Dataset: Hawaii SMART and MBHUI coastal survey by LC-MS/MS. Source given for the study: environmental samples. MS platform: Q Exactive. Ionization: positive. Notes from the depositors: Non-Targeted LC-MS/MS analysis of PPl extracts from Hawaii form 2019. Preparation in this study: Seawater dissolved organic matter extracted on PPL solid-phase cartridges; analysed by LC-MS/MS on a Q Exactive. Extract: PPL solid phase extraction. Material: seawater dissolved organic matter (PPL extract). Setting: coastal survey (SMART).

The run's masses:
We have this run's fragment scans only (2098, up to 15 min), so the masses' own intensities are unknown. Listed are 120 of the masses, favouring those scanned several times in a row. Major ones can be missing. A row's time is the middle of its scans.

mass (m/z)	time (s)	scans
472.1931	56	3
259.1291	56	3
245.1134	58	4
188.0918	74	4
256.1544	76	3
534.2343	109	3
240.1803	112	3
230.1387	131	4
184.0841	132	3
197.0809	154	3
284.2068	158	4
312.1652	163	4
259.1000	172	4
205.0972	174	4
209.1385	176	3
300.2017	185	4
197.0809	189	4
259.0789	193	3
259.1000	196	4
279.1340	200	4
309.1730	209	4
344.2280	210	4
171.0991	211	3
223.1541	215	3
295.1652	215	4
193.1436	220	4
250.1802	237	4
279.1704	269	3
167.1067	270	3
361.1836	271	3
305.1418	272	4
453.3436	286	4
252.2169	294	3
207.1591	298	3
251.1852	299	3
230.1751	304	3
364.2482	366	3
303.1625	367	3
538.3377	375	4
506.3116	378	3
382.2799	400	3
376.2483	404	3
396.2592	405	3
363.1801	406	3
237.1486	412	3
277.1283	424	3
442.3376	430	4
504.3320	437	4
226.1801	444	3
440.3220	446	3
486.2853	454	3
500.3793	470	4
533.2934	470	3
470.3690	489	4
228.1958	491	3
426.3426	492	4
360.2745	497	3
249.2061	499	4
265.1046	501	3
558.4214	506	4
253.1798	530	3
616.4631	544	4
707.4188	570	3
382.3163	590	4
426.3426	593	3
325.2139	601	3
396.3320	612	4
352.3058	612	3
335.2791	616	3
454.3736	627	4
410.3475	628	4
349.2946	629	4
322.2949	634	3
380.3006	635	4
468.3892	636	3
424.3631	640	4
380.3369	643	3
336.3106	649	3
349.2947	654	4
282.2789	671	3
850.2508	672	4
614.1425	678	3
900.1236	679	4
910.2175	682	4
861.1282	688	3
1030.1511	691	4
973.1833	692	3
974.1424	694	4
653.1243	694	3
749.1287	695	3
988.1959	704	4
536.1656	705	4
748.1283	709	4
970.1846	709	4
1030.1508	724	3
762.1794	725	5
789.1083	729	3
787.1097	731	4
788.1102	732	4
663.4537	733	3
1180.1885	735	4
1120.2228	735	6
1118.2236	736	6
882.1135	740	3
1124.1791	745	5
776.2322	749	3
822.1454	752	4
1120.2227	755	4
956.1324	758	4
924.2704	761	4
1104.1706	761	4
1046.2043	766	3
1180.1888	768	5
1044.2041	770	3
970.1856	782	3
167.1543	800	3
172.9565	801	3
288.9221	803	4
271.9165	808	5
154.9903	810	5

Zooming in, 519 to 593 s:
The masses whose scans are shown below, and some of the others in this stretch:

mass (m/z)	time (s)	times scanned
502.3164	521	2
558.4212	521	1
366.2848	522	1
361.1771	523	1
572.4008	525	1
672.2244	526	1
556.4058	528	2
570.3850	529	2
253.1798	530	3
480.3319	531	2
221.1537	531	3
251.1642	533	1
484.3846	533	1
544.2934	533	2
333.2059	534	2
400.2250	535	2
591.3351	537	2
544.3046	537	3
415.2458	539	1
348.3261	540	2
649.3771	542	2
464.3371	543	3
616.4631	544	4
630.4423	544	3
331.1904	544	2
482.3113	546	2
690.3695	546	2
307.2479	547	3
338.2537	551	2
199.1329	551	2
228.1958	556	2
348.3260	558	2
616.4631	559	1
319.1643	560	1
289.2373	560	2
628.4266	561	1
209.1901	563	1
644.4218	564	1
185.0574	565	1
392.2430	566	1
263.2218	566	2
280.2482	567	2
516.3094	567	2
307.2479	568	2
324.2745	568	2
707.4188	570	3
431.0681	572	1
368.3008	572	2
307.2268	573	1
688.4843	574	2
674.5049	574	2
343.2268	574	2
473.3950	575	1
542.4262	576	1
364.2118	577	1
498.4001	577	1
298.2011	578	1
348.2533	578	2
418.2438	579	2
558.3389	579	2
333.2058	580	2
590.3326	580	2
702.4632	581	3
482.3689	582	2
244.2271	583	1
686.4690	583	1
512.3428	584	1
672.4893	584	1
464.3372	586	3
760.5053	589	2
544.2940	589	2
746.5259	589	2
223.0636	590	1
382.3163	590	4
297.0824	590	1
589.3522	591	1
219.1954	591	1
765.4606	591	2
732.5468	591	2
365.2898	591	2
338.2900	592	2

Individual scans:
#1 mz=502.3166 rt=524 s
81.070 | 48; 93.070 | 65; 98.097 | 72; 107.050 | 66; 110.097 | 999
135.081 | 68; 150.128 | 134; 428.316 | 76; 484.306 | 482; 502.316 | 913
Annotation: Ion formula C29H44NO6+; adduct and structure open. Confidence 0.99.

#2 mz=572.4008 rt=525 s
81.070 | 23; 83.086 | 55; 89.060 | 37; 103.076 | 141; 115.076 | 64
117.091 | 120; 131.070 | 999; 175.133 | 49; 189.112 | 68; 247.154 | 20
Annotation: Assigned product ions: 131.070 C6H11O3+, 117.091 C6H13O2+, 103.076 C5H11O2+. Likely formula C27H54O11 ([M+NH4]+, ion C27H58NO11+). Confidence 0.98.
Candidates for C27H54O11 [M+NH4]+, with the chance of each: CC(O)COC(C)COC(C)COC(C)COC(C)COC(C)COC(C)COC(C)COC(C)C(=O)O (in silico) 0.21; CC(O)COC(C)COC(C)COC(C)C(=O)OC(C)COC(C)COC(C)COC(C)COC(C)CO 0.06; CC(O)COC(C)COC(C)COC(C)COC(C)COC(C)COC(C)COC(C)COCCC(=O)O 0.04; other 0.69

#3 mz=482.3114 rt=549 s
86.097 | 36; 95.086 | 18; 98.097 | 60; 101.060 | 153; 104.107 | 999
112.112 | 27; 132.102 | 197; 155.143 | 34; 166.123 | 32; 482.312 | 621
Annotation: The ion is best explained as C26H44NO7+.

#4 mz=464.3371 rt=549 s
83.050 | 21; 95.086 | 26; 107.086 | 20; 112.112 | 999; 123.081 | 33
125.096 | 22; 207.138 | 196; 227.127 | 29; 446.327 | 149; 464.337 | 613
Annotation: Fragment formulas: 207.138 C13H19O2+, 112.112 C7H14N+. Tentative composition C27H46NO5+. Confidence 0.89. Class: Steroids and steroid derivatives.

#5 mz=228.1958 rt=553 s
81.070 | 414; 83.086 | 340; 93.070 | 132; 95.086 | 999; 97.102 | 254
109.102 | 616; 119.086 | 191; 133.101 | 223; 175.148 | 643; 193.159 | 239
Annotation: Ion formula C13H26NO2+; adduct and structure open. Confidence 1.00.

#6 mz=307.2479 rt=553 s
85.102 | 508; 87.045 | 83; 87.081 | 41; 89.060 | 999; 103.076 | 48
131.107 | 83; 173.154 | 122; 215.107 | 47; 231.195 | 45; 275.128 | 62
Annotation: Peaks explained: 173.154 C10H21O2+, 89.060 C4H9O2+, 85.102 C6H13+. Likely formula C16H34O5 ([M+H]+, ion C16H35O5+). Confidence 0.95.
Candidates for C16H34O5 [M+H]+, with the chance of each: CCCCCCCCOCCOCCOCCOCCO 0.13; 1-[2-[2-[2-(2-ethoxyethoxy)ethoxy]ethoxy]ethoxy]hexane, CCCCCCOCCOCCOCCOCCOCC 0.04; other 0.83

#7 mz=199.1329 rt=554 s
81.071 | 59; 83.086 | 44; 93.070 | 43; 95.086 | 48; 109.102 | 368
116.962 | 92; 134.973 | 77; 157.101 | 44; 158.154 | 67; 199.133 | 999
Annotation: Ion formula C11H19O3+; adduct and structure open. Confidence 0.99.

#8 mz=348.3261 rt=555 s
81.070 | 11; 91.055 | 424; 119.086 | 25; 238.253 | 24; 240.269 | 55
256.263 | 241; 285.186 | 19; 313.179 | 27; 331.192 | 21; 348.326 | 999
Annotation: Assigned ions: 256.263 C16H34NO+, 91.055 C7H7+. Ion formula C23H42NO+; adduct and structure open. Confidence 1.00.

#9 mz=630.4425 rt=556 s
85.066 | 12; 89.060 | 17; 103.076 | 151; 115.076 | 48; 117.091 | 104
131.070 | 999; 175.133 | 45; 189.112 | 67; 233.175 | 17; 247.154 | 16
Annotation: Assigned ions: 131.070 C6H11O3+, 103.076 C5H11O2+. Likely formula C30H60O12 ([M+NH4]+, ion C30H64NO12+). Confidence 0.96.
Candidates for C30H60O12 [M+NH4]+, with the chance of each: CC(O)COC(C)COC(C)COC(C)COC(C)COC(C)COC(C)COC(C)COC(C)COC(C)C(=O)O (in silico) 0.09; CC(O)COC(C)COC(C)COC(C)COC(C)COC(C)COC(C)COC(C)COC(C)COCCC(=O)O 0.06; other 0.85

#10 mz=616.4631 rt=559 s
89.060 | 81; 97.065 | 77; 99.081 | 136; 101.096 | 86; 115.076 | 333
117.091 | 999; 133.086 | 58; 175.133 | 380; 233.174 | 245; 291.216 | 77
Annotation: [M+NH4]+ of C30H62O11: PPG (10), CC(O)COC(C)COC(C)COC(C)COC(C)COC(C)COC(C)COC(C)COC(C)COC(C)CO, or an isomer much like it. Confidence 0.92. Class: Organooxygen compounds.
Candidates for C30H62O11 [M+NH4]+, with the chance of each: PPG (10), CC(O)COC(C)COC(C)COC(C)COC(C)COC(C)COC(C)COC(C)COC(C)COC(C)CO 0.47; CC(O)COC(C)COC(C)COC(C)COC(C)COCC(C)OCC(C)OCC(C)OCC(C)OCC(C)O 0.10; other 0.43

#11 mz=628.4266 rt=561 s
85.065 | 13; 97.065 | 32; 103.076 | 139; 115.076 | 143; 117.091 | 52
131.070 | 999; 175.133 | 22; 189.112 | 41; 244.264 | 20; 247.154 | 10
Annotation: Fragment formulas: 131.070 C6H11O3+, 115.076 C6H11O2+, 103.076 C5H11O2+. Likely formula C30H58O12 ([M+NH4]+, ion C30H62NO12+). Confidence 0.78.

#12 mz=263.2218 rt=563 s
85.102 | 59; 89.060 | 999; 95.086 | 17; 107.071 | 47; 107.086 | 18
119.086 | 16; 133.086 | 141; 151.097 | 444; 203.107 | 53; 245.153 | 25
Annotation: Assigned ions: 151.097 C6H15O4+, 107.071 C4H11O3+, 85.102 C6H13+. Likely formula C14H30O4 ([M+H]+, ion C14H31O4+). Confidence 0.96.
Candidates for C14H30O4 [M+H]+, with the chance of each: 2-[2-(2-octoxyethoxy)ethoxy]ethanol, CCCCCCCCOCCOCCOCCO 0.14; other 0.86

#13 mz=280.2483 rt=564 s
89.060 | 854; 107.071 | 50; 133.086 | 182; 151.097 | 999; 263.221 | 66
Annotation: Elutes with scan 12, and together they fit one molecule, C14H30O4, as [M+H]+ there and [M+NH4]+ here. The ion is then C14H34NO4+.
Candidates for C14H30O4 [M+NH4]+, with the chance of each: 2-[2-(2-octoxyethoxy)ethoxy]ethanol, CCCCCCCCOCCOCCOCCO 0.43; other 0.57

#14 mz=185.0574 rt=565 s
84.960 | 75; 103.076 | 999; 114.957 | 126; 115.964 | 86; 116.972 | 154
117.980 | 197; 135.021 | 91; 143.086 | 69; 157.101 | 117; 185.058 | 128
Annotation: Low-mass fragments fit 103.076 C5H11O2+. Ranked ion formulas (unconfirmed): C5H14O5P+, score 0.16.

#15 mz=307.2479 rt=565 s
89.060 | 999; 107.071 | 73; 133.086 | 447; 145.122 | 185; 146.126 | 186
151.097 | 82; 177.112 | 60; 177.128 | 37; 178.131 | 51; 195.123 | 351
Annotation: Likely formula C16H34O5 ([M+H]+, ion C16H35O5+). Confidence 0.96.
Candidates for C16H34O5 [M+H]+, with the chance of each: CCCCCCCCOCCOCCOCCOCCO 0.28; other 0.72

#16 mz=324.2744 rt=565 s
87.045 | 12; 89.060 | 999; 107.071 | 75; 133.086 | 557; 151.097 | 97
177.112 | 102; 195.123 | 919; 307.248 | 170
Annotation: Comes out with scan 15, and the two masses fit one molecule, C16H34O5, as [M+H]+ there and [M+NH4]+ here. Precursor loses NH3 to 307.248. [M+NH4]+ of C16H34O5, probably CCCCCCCCOCCOCCOCCOCCO. Confidence 0.72.
Candidates for C16H34O5 [M+NH4]+, with the chance of each: CCCCCCCCOCCOCCOCCOCCO 0.72; other 0.28

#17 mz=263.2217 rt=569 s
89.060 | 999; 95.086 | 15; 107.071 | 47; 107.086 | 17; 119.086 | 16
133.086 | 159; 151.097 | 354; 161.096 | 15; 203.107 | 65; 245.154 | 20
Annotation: [M+H]+ of C14H30O4; a weak lead is 2-[2-(2-octoxyethoxy)ethoxy]ethanol, CCCCCCCCOCCOCCOCCO or something close to it. Confidence 0.50.
Candidates for C14H30O4 [M+H]+, with the chance of each: 2-[2-(2-octoxyethoxy)ethoxy]ethanol, CCCCCCCCOCCOCCOCCO 0.20; other 0.80

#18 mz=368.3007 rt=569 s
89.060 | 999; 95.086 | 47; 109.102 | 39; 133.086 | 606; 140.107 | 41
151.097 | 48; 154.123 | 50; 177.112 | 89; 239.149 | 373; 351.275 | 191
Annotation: Fragment formulas: 351.275 C18H39O6+, 239.149 C10H23O6+, 177.112 C8H17O4+, 154.123 C9H16NO+, 133.086 C6H13O3+, 89.060 C4H9O2+. Likely formula C18H38O6 ([M+NH4]+, ion C18H42NO6+). Confidence 0.98.
Candidates for C18H38O6 [M+NH4]+, with the chance of each: 3,6,9,12,15-Pentaoxatricosan-1-ol, CCCCCCCCOCCOCCOCCOCCOCCO 0.43; other 0.57

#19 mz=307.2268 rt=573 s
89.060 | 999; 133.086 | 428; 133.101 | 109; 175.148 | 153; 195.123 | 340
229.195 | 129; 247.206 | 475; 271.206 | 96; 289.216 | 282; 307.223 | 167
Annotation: Precursor loses C2H4O2 to 247.206. Assigned ions: 247.206 C17H27O+, 229.195 C17H25+, 175.148 C13H19+. Likely formula C19H30O3 ([M+H]+, ion C19H31O3+). Confidence 0.88.

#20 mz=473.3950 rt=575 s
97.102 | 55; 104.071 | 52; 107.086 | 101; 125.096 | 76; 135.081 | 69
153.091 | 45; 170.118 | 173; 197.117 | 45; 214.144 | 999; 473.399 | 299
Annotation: Low-mass fragments fit 170.118 C9H16NO2+, 135.081 C9H11O+, 125.096 C8H13O+, 107.086 C8H11+, 97.102 C7H13+. Ranked ion formulas (unconfirmed): C26H53N2O5+, score 0.51.

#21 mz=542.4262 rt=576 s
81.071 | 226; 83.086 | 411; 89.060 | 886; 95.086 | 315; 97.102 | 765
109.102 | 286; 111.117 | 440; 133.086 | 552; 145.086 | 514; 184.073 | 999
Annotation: Low-mass fragments fit 145.086 C7H13O3+, 133.086 C6H13O3+, 111.117 C8H15+, 97.102 C7H13+, 89.060 C4H9O2+. Commonly read as 133.086 (polyethylene glycol unit), 89.060 (polyethylene glycol unit), though other structures fit.

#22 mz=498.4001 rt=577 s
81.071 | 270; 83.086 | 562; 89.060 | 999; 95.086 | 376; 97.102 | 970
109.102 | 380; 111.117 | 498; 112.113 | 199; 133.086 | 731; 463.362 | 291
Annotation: Fragments: 97.102 C7H13+, 89.060 C4H9O2+. Likely formula C25H52O8 ([M+NH4]+, ion C25H56NO8+). Confidence 0.82.
Candidates for C25H52O8 [M+NH4]+, with the chance of each: CCCCCCCCCCCC(O)COCCOCCOCCOCCOCCOCCO (in silico) 0.10; CCCCCCCCCCCOCCOCCOCCOCCOCCOCCOCCO 0.04; other 0.86

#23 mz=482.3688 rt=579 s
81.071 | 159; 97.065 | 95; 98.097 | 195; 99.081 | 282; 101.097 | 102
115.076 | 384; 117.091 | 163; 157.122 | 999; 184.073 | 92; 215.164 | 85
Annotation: Fragments: 157.122 C9H17O2+, 115.076 C6H11O2+, 99.081 C6H11O+. Tentative composition C24H52NO8+. Confidence 0.65.

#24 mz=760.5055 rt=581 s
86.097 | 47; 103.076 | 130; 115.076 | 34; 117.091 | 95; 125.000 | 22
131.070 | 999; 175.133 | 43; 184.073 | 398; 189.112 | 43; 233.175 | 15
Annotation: Low-mass fragments fit 131.070 C6H11O3+, 117.091 C6H13O2+, 103.076 C5H11O2+.

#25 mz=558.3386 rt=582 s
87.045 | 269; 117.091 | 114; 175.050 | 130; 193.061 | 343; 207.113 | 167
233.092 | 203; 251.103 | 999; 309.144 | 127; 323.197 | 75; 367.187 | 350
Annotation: Tentative composition C27H48N3O9+. Confidence 0.59.

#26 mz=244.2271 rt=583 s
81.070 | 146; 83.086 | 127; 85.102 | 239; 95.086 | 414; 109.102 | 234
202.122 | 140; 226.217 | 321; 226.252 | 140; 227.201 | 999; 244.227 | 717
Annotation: Precursor loses NH3 to 227.201, H2O to 226.217. Assigned ions: 227.201 C14H27O2+, 226.217 C14H28NO+, 95.086 C7H11+. [M+H]+ of C14H29NO2; a weak lead is N-(3-hydroxypropyl)undecanamide, CCCCCCCCCCC(=O)NCCCO or something close to it. Confidence 0.52.

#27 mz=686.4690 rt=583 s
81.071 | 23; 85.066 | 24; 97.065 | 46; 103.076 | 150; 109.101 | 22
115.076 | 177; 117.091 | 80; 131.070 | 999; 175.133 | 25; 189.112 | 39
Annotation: Tentative composition C33H68NO13+. Confidence 0.68.

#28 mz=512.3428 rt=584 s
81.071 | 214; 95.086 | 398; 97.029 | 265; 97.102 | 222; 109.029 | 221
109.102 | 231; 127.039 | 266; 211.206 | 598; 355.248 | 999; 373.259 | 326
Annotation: Low-mass fragments fit 127.039 C6H7O3+, 109.102 C8H13+, 97.102 C7H13+, 97.029 C5H5O2+, 95.086 C7H11+.

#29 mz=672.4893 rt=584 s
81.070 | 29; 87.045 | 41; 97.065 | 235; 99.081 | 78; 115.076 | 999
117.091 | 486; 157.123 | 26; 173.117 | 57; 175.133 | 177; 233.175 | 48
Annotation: Assigned ions: 175.133 C9H19O3+, 173.117 C9H17O3+, 117.091 C6H13O2+, 115.076 C6H11O2+, 99.081 C6H11O+, 97.065 C6H9O+. Likely formula C33H66O12 ([M+NH4]+, ion C33H70NO12+). Confidence 0.84.
Candidates for C33H66O12 [M+NH4]+, with the chance of each: CC(O)COC(C)COC(C)COC(C)COC(C)COC(C)COC(C)COC(C)COC(C)COC(C)COCC1CO1 (in silico) 0.13; other 0.87

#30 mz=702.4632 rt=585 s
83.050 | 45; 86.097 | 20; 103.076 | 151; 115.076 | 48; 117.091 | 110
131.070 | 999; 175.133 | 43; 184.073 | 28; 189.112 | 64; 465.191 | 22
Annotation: Likely formula C33H64O14 ([M+NH4]+, ion C33H68NO14+). Confidence 0.90.

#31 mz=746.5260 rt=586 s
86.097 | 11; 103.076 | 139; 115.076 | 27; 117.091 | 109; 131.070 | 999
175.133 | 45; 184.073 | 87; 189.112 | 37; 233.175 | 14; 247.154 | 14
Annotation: Likely formula C36H72O14 ([M+NH4]+, ion C36H76NO14+). Confidence 0.74.
Candidates for C36H72O14 [M+NH4]+, with the chance of each: CC(O)COC(C)COC(C)COC(C)COC(C)COC(C)COC(C)COC(C)COC(C)COC(C)COC(C)COC(C)C(=O)O (in silico) 0.10; CC(O)COC(C)COC(C)COC(C)COC(C)COC(C)COC(C)COC(C)COC(C)COC(C)COC(C)COCCC(=O)O 0.05; other 0.85

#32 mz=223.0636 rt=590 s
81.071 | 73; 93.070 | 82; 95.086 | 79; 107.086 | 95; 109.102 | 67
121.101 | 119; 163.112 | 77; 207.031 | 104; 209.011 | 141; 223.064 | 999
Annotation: Low-mass fragments fit 107.086 C8H11+, 95.086 C7H11+, 93.070 C7H9+, 81.071 C6H9+.

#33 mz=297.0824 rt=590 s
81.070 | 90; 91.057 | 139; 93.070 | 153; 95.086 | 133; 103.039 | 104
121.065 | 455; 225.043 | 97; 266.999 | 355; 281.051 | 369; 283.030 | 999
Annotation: Reads as metal adduct ion. Confidence 0.60.

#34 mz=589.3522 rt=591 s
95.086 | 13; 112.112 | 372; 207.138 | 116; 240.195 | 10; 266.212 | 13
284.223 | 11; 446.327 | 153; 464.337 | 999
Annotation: Low-mass fragments fit 112.112 C7H14N+. Ranked ion formulas (unconfirmed): C29H53N2O8S+, score 0.08.

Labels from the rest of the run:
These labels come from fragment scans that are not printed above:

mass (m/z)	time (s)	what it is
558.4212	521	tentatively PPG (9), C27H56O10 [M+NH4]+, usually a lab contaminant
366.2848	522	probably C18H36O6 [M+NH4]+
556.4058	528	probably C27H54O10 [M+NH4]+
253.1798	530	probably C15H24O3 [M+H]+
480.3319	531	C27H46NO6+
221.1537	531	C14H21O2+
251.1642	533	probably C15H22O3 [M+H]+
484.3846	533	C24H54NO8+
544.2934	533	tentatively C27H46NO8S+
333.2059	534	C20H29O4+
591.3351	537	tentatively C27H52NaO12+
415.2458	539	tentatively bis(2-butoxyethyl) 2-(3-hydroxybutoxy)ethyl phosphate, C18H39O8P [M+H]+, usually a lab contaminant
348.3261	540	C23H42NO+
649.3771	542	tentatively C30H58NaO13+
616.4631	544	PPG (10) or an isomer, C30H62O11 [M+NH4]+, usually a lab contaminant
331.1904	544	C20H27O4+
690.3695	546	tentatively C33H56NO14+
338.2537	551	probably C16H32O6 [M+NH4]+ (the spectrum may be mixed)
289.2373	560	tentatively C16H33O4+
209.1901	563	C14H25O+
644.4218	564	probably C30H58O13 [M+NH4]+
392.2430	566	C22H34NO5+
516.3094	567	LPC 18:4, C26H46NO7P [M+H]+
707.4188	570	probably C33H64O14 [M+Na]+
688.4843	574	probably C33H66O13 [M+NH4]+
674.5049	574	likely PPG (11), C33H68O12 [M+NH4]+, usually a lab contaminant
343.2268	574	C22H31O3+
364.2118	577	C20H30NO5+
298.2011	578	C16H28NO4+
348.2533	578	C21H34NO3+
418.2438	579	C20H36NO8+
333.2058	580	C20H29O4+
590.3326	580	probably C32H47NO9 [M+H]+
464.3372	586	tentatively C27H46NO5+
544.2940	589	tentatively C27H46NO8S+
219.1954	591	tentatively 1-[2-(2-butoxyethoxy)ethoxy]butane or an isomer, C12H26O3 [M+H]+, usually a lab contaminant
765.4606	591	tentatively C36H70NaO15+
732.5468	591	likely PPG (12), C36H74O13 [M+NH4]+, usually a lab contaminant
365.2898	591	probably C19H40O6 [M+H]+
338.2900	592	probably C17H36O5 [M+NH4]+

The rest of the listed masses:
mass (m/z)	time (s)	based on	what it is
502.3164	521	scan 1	C29H44NO6+
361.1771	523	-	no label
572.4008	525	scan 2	probably C27H54O11 [M+NH4]+
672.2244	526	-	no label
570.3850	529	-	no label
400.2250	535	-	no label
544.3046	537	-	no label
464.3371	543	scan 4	tentatively C27H46NO5+
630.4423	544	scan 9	probably C30H60O12 [M+NH4]+
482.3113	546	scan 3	C26H44NO7+
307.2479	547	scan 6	probably C16H34O5 [M+H]+
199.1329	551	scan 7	C11H19O3+
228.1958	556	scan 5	C13H26NO2+
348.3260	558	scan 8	C23H42NO+
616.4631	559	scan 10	PPG (10) or an isomer, C30H62O11 [M+NH4]+, usually a lab contaminant
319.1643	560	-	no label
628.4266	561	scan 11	probably C30H58O12 [M+NH4]+
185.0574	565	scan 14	no label
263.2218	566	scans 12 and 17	tentatively 2-[2-(2-octoxyethoxy)ethoxy]ethanol or an isomer, C14H30O4 [M+H]+, usually a lab contaminant
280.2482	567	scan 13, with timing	probably [M+NH4]+ of the molecule that gives 263.2218 (tentatively 2-[2-(2-octoxyethoxy)ethoxy]ethanol or an isomer), usually a lab contaminant
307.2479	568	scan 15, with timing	probably [M+H]+ of the molecule that gives 324.2745 (likely CCCCCCCCOCCOCCOCCOCCO), usually a lab contaminant
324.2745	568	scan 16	likely CCCCCCCCOCCOCCOCCOCCO, C16H34O5 [M+NH4]+, usually a lab contaminant
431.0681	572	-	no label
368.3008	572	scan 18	probably C18H38O6 [M+NH4]+
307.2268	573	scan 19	probably C19H30O3 [M+H]+
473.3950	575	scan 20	no label
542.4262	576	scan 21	no label
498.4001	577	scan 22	probably C25H52O8 [M+NH4]+
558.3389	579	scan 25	tentatively C27H48N3O9+
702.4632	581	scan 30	probably C33H64O14 [M+NH4]+
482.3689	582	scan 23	tentatively C24H52NO8+
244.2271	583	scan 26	tentatively N-(3-hydroxypropyl)undecanamide or an isomer, C14H29NO2 [M+H]+
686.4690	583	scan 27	tentatively C33H68NO13+
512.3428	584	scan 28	no label
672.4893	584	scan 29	probably C33H66O12 [M+NH4]+
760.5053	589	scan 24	no label
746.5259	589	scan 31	probably C36H72O14 [M+NH4]+
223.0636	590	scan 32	no label
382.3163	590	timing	probably [M+NH4]+ of the molecule that gives 365.2898 (C19H40O6)
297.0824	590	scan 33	probably a metal adduct ion
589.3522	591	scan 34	no label

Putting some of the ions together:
- At 566 s, 2 masses probably come from one molecule, tentatively 2-[2-(2-octoxyethoxy)ethoxy]ethanol or an isomer (C14H30O4), usually a lab contaminant: 263.2218 [M+H]+ and 280.2482 [M+NH4]+.
- At 568 s, 2 masses probably come from one molecule, likely CCCCCCCCOCCOCCOCCOCCO (C16H34O5), usually a lab contaminant: 324.2745 [M+NH4]+ and 307.2479 [M+H]+.
- At 591 s, 2 masses probably come from one molecule, C19H40O6: 365.2898 [M+H]+ and 382.3163 [M+NH4]+.